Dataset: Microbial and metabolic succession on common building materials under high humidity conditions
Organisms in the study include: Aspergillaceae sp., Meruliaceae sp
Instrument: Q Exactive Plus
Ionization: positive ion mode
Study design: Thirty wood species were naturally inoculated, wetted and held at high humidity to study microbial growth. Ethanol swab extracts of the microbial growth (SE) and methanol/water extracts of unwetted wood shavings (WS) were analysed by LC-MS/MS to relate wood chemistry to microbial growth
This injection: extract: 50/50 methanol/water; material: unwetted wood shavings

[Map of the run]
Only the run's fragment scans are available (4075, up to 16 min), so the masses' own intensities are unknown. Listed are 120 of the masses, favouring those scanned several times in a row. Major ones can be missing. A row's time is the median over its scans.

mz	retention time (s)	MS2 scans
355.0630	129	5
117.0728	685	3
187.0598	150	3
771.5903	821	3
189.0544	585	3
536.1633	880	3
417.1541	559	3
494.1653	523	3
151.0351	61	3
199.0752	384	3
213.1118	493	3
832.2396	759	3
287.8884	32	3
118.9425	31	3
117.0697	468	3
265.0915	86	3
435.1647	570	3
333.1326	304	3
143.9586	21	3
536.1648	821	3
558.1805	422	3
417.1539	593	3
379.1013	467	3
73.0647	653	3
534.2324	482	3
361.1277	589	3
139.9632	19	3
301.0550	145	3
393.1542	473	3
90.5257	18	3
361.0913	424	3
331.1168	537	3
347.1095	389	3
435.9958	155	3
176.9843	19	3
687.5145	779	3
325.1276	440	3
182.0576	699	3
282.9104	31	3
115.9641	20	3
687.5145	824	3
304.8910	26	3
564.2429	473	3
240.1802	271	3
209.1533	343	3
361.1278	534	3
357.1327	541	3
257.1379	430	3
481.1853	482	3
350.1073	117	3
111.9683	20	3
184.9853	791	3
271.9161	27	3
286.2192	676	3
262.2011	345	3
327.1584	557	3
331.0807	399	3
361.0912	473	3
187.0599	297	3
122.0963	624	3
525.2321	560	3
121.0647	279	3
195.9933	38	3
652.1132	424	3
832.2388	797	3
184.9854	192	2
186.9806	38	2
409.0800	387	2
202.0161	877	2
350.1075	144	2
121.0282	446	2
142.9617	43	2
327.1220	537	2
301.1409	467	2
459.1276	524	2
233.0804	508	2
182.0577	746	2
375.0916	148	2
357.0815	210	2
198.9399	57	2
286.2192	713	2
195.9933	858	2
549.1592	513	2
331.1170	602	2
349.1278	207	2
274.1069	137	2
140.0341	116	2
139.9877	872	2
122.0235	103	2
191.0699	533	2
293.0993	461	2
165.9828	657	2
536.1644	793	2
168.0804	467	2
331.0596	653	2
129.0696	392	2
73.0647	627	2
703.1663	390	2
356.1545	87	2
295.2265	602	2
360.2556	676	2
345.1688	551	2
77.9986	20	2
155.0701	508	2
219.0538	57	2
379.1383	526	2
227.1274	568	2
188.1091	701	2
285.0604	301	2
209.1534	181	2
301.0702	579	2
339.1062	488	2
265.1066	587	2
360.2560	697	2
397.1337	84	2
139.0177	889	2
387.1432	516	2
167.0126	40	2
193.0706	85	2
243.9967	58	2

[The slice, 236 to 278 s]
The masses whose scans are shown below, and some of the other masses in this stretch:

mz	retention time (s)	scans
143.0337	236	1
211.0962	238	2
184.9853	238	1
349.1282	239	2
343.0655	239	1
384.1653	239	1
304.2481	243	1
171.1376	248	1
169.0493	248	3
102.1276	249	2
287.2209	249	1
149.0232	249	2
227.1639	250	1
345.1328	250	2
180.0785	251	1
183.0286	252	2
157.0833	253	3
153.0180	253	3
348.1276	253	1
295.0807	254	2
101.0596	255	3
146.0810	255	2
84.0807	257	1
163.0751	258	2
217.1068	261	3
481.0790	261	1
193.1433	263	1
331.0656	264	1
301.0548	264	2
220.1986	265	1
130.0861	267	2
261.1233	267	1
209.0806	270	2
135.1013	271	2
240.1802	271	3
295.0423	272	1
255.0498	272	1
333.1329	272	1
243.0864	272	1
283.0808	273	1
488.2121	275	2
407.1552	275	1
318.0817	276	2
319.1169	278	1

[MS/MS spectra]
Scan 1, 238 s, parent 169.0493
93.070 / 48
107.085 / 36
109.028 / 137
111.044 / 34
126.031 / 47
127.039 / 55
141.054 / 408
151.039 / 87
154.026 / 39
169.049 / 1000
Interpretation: Ion formula C8H9O4+; adduct and structure open.
Peak assignments: 169.049 C8H9O4+ (precursor); 151.039 C8H7O3+ (loss of H2O); 141.054 C7H9O3+ (loss of CO); 127.039 C6H7O3+ (loss of C2H2O); 126.031 C6H6O3+•; 111.044 C6H7O2+ (loss of C2H2O2); 109.028 C6H5O2+ (loss of C2H4O2)

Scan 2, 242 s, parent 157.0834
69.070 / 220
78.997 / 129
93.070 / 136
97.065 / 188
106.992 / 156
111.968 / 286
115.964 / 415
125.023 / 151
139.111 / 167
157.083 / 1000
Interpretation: Ion formula C6H14NaO3+; adduct and structure open. This ion alone may not settle the call.

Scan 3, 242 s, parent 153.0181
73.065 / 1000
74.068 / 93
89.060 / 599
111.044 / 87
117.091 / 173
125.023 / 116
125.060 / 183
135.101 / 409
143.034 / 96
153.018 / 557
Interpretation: Tentative composition C7H5O4+. Much of the strong signal is not assigned to this ion.

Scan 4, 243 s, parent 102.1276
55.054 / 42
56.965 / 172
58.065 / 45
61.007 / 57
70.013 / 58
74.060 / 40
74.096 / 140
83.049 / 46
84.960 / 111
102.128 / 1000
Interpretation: Ion formula C6H16N+; adduct and structure open.

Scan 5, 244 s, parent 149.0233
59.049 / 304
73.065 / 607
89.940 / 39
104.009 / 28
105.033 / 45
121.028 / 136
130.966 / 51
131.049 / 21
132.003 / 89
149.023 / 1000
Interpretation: Tentative composition C8H5O3+. May be an in-source fragment.

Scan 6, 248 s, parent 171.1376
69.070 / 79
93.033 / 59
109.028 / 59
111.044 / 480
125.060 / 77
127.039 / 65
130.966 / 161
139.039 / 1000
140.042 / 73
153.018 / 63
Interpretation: Likely formula C10H18O2 ([M+H]+, ion C10H19O2+). Much of the strong signal is not assigned to this ion.

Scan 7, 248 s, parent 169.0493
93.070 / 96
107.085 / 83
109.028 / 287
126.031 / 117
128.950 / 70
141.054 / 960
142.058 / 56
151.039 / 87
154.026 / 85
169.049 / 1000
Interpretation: Ion formula C8H9O4+; adduct and structure open.
Peak assignments: 169.049 C8H9O4+ (precursor); 151.039 C8H7O3+ (loss of H2O); 141.054 C7H9O3+ (loss of CO); 126.031 C6H6O3+•; 109.028 C6H5O2+ (loss of C2H4O2)

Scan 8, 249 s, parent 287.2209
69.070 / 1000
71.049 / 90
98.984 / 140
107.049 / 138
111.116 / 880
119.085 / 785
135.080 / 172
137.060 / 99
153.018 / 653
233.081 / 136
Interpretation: 2,2,4-Trimethyl-1,3-pentadienol diisobutyrate, CC(C)C(=O)OCC(C)(C)C(OC(=O)C(C)C)C(C)C; C16H30O4, [M+H]+. No standard was run. Class: Carboxylic acids and derivatives.
Peak assignments: 137.060 C8H9O2+; 135.080 C9H11O+; 119.085 C9H11+; 111.116 C8H15+ (loss of C8H16O4); 107.049 C7H7O+; 71.049 C4H7O+; 69.070 C5H9+
Chance of each structure for C16H30O4 [M+H]+: 2,2,4-Trimethyl-1,3-pentadienol diisobutyrate, CC(C)C(=O)OCC(C)(C)C(OC(=O)C(C)C)C(C)C (92%); something else (8%)

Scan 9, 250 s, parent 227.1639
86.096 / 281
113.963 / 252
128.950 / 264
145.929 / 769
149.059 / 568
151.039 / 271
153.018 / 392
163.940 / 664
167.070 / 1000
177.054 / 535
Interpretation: No annotation.

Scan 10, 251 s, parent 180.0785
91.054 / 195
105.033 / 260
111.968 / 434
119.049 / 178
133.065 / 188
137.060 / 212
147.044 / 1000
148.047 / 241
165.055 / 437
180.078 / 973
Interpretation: Fragments with one fitting formula: 137.060 C8H9O2+, 91.054 C7H7+. Possible markers: 91.054 (benzyl or tropylium).

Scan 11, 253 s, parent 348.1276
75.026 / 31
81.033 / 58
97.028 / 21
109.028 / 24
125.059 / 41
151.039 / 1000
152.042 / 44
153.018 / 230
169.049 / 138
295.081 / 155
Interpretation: Tentative composition C14H22NO9+.
Peak assignments: 295.081 C14H15O7+ (loss of 2 H2O + NH3); 169.049 C8H9O4+ (loss of C6H13NO5); 153.018 C7H5O4+ (loss of C7H17NO5); 151.039 C8H7O3+ (loss of C6H15NO6); 125.059 C7H9O2+; 81.033 C5H5O+

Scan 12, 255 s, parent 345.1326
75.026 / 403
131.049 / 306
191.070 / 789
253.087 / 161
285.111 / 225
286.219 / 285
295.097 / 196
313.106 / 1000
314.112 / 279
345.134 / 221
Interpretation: Tentative composition C19H21O6+.
Peak assignments: 345.134 C19H21O6+ (precursor); 313.106 C18H17O5+ (loss of CH4O); 285.111 C17H17O4+ (loss of C2H4O2); 191.070 C11H11O3+ (loss of C8H10O3); 131.049 C9H7O+

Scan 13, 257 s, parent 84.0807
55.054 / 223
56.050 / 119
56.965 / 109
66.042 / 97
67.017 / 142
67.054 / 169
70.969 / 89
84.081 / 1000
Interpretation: Ion formula C5H10N+; adduct and structure open.
Peak assignments: 84.081 C5H10N+ (precursor); 67.054 C5H7+ (loss of NH3); 56.050 C3H6N+ (loss of C2H4); 55.054 C4H7+ (loss of CH3N)

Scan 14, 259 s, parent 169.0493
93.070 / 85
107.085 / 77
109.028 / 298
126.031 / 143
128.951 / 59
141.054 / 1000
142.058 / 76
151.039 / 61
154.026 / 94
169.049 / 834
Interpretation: Ion formula C8H9O4+; adduct and structure open.
Peak assignments: 169.049 C8H9O4+ (precursor); 151.039 C8H7O3+ (loss of H2O); 141.054 C7H9O3+ (loss of CO); 126.031 C6H6O3+•; 109.028 C6H5O2+ (loss of C2H4O2)

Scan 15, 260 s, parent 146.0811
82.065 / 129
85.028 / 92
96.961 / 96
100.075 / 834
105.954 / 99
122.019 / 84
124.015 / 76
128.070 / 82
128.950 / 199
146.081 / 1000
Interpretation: Likely formula C6H11NO3 ([M+H]+, ion C6H12NO3+). Class: Carboxylic acids and derivatives.
Peak assignments: 146.081 C6H12NO3+ (precursor); 128.070 C6H10NO2+ (loss of H2O); 100.075 C5H10NO+ (loss of CH2O2); 85.028 C4H5O2+ (loss of C2H7NO); 82.065 C5H8N+ (loss of CH2O2 + H2O)

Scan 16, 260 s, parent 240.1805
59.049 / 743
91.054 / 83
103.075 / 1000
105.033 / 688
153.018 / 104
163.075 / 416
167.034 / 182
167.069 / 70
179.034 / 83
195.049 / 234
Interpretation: Tetraglyme, COCCOCCOCCOCCOC; C10H22O5, [M+NH4]+. No standard was run. Class: Organooxygen compounds.
Peak assignments: 103.075 C5H11O2+; 91.054 C7H7+; 59.049 C3H7O+
Chance of each structure for C10H22O5 [M+NH4]+: Tetraglyme, COCCOCCOCCOCCOC (92%); something else (8%)

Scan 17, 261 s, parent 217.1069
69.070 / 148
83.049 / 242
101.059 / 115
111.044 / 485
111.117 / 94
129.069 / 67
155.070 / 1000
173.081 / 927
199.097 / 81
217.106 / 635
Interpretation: Ion formula C10H17O5+; adduct and structure open.
Peak assignments: 217.106 C10H17O5+ (precursor); 199.097 C10H15O4+ (loss of H2O); 173.081 C8H13O4+ (loss of C2H4O); 155.070 C8H11O3+ (loss of C2H6O2); 111.117 C8H15+ (loss of C2H2O5); 111.044 C6H7O2+ (loss of C4H10O3); 101.059 C5H9O2+ (loss of C5H8O3); 83.049 C5H7O+ (loss of C5H10O4); 69.070 C5H9+ (loss of C5H8O5)

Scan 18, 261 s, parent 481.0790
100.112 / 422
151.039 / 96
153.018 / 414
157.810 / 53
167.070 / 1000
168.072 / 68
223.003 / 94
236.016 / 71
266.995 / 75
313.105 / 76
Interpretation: Fragments with one fitting formula: 167.070 C9H11O3+, 100.112 C6H14N+.

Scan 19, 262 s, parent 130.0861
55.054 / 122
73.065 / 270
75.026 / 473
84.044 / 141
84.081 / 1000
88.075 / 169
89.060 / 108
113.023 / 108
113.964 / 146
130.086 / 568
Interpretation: Likely formula C6H11NO2 ([M+H]+, ion C6H12NO2+).
Peak assignments: 130.086 C6H12NO2+ (precursor); 89.060 C4H9O2+ (loss of C2H3N); 88.075 C4H10NO+ (loss of C2H2O); 84.081 C5H10N+ (loss of CH2O2); 84.044 C4H6NO+ (loss of C2H6O); 73.065 C4H9O+ (loss of C2H3NO); 55.054 C4H7+ (loss of C2H5NO2)

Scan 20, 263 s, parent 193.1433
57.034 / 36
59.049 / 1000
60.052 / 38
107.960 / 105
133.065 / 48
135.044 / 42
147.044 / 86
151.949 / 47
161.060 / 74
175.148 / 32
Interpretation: Likely formula C9H20O4 ([M+H]+, ion C9H21O4+).
Peak assignments: 59.049 C3H7O+ (loss of C6H14O3)
Chance of each structure for C9H20O4 [M+H]+: 2-[2-(2-hydroxypropoxy)propoxy]propan-1-ol, CC(O)COC(C)COC(C)CO (26%); 3-[3-(3-hydroxypropoxy)propoxy]propan-1-ol, OCCCOCCCOCCCO (3%); something else (71%)

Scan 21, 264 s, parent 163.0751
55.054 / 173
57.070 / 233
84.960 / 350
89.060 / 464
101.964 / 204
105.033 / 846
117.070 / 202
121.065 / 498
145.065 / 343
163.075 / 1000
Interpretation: Ion formula C10H11O2+; adduct and structure open. May be an in-source fragment.
Peak assignments: 163.075 C10H11O2+ (precursor); 145.065 C10H9O+ (loss of H2O); 121.065 C8H9O+ (loss of C2H2O); 117.070 C9H9+ (loss of CH2O2); 105.033 C7H5O+ (loss of C3H6O); 55.054 C4H7+ (loss of C6H4O2)

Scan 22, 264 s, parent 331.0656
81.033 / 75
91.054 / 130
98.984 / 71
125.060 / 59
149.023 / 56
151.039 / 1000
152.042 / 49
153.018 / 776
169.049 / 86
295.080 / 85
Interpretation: Precursor ion composition C13H15O10+; no structure assigned.
Peak assignments: 169.049 C8H9O4+ (loss of C5H6O6); 153.018 C7H5O4+ (loss of C6H10O6); 151.039 C8H7O3+ (loss of C5H8O7); 149.023 C8H5O3+ (loss of C5H10O7); 125.060 C7H9O2+; 91.054 C7H7+; 81.033 C5H5O+

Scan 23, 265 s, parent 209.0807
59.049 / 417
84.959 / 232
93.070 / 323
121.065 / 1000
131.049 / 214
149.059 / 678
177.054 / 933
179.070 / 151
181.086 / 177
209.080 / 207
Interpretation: Ion formula C11H13O4+; adduct and structure open.
Peak assignments: 209.080 C11H13O4+ (precursor); 181.086 C10H13O3+ (loss of CO); 179.070 C10H11O3+ (loss of CH2O); 177.054 C10H9O3+ (loss of CH4O); 149.059 C9H9O2+ (loss of C2H4O2); 131.049 C9H7O+ (loss of C2H6O3); 121.065 C8H9O+ (loss of C3H4O3); 93.070 C7H9+ (loss of C4H4O4); 59.049 C3H7O+ (loss of C8H6O3)

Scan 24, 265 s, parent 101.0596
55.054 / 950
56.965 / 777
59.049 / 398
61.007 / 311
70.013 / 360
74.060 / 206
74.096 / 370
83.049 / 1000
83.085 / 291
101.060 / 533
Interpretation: Likely formula C5H8O2 ([M+H]+, ion C5H9O2+).
Peak assignments: 101.060 C5H9O2+ (precursor); 83.049 C5H7O+ (loss of H2O); 59.049 C3H7O+ (loss of C2H2O); 55.054 C4H7+ (loss of CH2O2)
Chance of each structure for C5H8O2 [M+H]+: Acetylacetone, CC(=O)CC(C)=O (25%); 4-Oxopentanal, CC(=O)CCC=O (11%); Glutaraldehyde, O=CCCCC=O (7%); 5-valerolactone, O=C1CCCCO1 (6%); something else (51%)

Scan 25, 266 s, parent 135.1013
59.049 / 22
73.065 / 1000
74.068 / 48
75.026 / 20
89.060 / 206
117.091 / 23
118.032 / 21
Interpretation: Ion formula C6H15O3+; adduct and structure open. Class: Organooxygen compounds.
Peak assignments: 89.060 C4H9O2+ (loss of C2H6O); 73.065 C4H9O+ (loss of C2H6O2)

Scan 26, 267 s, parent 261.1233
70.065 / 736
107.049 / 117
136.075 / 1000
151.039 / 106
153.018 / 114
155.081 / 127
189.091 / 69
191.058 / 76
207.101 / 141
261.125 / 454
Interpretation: Ion formula C14H17N2O3+; adduct and structure open. Class: Carboxylic acids and derivatives.
Peak assignments: 261.125 C14H17N2O3+ (precursor); 207.101 C12H15O3+ (loss of C2H2N2); 189.091 C12H13O2+ (loss of C2H4N2O); 155.081 C7H11N2O2+ (loss of C7H6O); 151.039 C8H7O3+ (loss of C6H10N2); 136.075 C8H10NO+ (loss of C6H7NO2); 107.049 C7H7O+ (loss of C7H10N2O2); 70.065 C4H8N+ (loss of C10H9NO3)

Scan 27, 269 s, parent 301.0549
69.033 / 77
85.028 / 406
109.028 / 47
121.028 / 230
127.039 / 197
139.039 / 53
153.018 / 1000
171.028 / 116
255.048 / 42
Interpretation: Tentative composition C12H13O9+.
Peak assignments: 171.028 C7H7O5+ (loss of C5H6O4); 153.018 C7H5O4+ (loss of C5H8O5); 139.039 C7H7O3+ (loss of C5H6O6); 127.039 C6H7O3+ (loss of C6H6O6); 121.028 C7H5O2+ (loss of C5H8O7); 109.028 C6H5O2+ (loss of C6H8O7); 85.028 C4H5O2+; 69.033 C4H5O+

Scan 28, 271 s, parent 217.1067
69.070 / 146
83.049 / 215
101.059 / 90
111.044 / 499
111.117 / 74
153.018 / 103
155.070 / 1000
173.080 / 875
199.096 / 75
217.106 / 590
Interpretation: Ion formula C10H17O5+; adduct and structure open.
Peak assignments: 217.106 C10H17O5+ (precursor); 199.096 C10H15O4+ (loss of H2O); 173.080 C8H13O4+ (loss of C2H4O); 155.070 C8H11O3+ (loss of C2H6O2); 111.117 C8H15+ (loss of C2H2O5); 111.044 C6H7O2+ (loss of C4H10O3); 101.059 C5H9O2+ (loss of C5H8O3); 83.049 C5H7O+ (loss of C5H10O4); 69.070 C5H9+ (loss of C5H8O5)

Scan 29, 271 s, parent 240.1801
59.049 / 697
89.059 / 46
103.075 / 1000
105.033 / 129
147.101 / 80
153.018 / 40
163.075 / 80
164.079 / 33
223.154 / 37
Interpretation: Tetraglyme, COCCOCCOCCOCCOC; C10H22O5, [M+NH4]+. No standard was run. Class: Organooxygen compounds.
Peak assignments: 147.101 C7H15O3+; 103.075 C5H11O2+; 89.059 C4H9O2+; 59.049 C3H7O+
Chance of each structure for C10H22O5 [M+NH4]+: Tetraglyme, COCCOCCOCCOCCOC (97%); something else (3%)

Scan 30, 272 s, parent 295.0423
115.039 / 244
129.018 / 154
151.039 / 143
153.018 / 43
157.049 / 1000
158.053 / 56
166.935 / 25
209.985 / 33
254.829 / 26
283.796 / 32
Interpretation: Tentative formulas, best first: C11H12NaO8+, score 0.67; C8H16KO9+, score 0.09. If right, neutral C11H12O8, [M+Na]+. Assuming C11H12NaO8+: assigned product ions: 157.049 C7H9O4+, 153.018 C7H5O4+, 151.039 C8H7O3+, 129.018 C5H5O4+, 115.039 C5H7O3+.

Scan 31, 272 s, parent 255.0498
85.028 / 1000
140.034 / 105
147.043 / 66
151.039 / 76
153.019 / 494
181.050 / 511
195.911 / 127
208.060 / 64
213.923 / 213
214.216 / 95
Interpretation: Tentative composition C11H11O7+.
Peak assignments: 181.050 C9H9O4+ (loss of C2H2O3); 153.019 C7H5O4+ (loss of C4H6O3); 151.039 C8H7O3+ (loss of C3H4O4); 147.043 C9H7O2+ (loss of C2H4O5); 85.028 C4H5O2+ (loss of C7H6O5)

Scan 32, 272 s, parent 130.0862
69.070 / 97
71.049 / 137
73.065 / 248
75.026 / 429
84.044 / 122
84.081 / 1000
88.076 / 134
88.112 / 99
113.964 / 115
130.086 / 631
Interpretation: Likely formula C6H11NO2 ([M+H]+, ion C6H12NO2+).
Peak assignments: 130.086 C6H12NO2+ (precursor); 88.076 C4H10NO+ (loss of C2H2O); 84.081 C5H10N+ (loss of CH2O2); 84.044 C4H6NO+ (loss of C2H6O); 73.065 C4H9O+ (loss of C2H3NO); 71.049 C4H7O+ (loss of C2H5NO); 69.070 C5H9+ (loss of CH3NO2)

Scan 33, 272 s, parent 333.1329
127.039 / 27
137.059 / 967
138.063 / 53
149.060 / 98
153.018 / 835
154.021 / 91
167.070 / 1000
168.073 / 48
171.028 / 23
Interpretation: Ion formula C18H21O6+; adduct and structure open.
Peak assignments: 167.070 C9H11O3+ (loss of C9H10O3); 153.018 C7H5O4+ (loss of C11H16O2); 149.060 C9H9O2+ (loss of C9H12O4); 137.059 C8H9O2+ (loss of C10H12O4)

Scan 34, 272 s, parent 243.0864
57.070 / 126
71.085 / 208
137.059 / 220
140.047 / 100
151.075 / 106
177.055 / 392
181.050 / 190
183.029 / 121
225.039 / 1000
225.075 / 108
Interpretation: Tentative composition C11H15O6+. This scan alone may not settle the call.

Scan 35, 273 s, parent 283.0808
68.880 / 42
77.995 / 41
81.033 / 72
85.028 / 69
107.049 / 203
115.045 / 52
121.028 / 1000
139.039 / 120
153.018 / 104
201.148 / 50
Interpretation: Ion formula C13H15O7+; adduct and structure open.
Peak assignments: 153.018 C7H5O4+ (loss of C6H10O3); 139.039 C7H7O3+ (loss of C6H8O4); 121.028 C7H5O2+ (loss of C6H10O5); 107.049 C7H7O+ (loss of C6H8O6); 85.028 C4H5O2+ (loss of C9H10O5); 81.033 C5H5O+

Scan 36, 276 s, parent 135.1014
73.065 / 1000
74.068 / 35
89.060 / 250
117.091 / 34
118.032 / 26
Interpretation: Ion formula C6H15O3+; adduct and structure open. Class: Organooxygen compounds.
Peak assignments: 89.060 C4H9O2+ (loss of C2H6O); 73.065 C4H9O+ (loss of C2H6O2)

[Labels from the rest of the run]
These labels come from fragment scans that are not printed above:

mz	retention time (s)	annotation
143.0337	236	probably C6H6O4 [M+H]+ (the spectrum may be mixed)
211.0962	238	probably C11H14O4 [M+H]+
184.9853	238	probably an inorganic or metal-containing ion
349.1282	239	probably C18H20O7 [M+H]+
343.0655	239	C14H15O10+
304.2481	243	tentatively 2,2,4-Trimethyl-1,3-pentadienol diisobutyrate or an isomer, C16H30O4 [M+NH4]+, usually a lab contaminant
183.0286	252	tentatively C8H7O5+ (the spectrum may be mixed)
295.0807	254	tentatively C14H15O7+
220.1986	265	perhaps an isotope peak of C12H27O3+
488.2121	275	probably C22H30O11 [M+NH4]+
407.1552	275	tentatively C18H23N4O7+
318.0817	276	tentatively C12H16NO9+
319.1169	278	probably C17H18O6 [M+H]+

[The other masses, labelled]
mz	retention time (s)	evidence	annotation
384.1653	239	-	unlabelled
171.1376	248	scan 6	probably C10H18O2 [M+H]+ (the spectrum may be mixed)
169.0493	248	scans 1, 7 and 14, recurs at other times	C8H9O4+ (perhaps background, or a peak's tail)
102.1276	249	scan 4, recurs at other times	probably C6H16N+ (perhaps background, or a peak's tail)
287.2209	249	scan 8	2,2,4-Trimethyl-1,3-pentadienol diisobutyrate, C16H30O4 [M+H]+, usually a lab contaminant
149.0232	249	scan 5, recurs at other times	tentatively C8H5O3+ (perhaps background, or a peak's tail)
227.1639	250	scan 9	unlabelled
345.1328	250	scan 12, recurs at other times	tentatively C19H21O6+ (perhaps background, or a peak's tail)
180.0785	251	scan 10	unlabelled
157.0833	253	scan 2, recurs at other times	probably C6H14NaO3+ (perhaps background, or a peak's tail)
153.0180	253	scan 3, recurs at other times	tentatively C7H5O4+ (the spectrum may be mixed) (perhaps background, or a peak's tail)
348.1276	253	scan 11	tentatively C14H22NO9+
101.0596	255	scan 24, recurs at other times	probably C5H8O2 [M+H]+ (perhaps background, or a peak's tail)
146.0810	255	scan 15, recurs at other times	probably C6H11NO3 [M+H]+ (perhaps background, or a peak's tail)
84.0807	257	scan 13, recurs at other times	C5H10N+ (perhaps background, or a peak's tail)
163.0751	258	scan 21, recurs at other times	C10H11O2+ (perhaps background, or a peak's tail)
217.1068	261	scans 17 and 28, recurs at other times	C10H17O5+ (perhaps background, or a peak's tail)
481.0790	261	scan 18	unlabelled
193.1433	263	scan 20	probably C9H20O4 [M+H]+
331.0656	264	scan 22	C13H15O10+
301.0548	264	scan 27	tentatively C12H13O9+
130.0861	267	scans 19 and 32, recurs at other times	probably C6H11NO2 [M+H]+ (perhaps background, or a peak's tail)
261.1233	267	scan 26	C14H17N2O3+
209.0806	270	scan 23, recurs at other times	C11H13O4+ (perhaps background, or a peak's tail)
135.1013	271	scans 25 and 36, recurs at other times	C6H15O3+ (perhaps background, or a peak's tail)
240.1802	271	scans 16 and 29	Tetraglyme, C10H22O5 [M+NH4]+, usually a lab contaminant
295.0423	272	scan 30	unlabelled
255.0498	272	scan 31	tentatively C11H11O7+
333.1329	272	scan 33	C18H21O6+
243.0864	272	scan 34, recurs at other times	tentatively C11H15O6+ (perhaps background, or a peak's tail)
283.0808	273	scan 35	C13H15O7+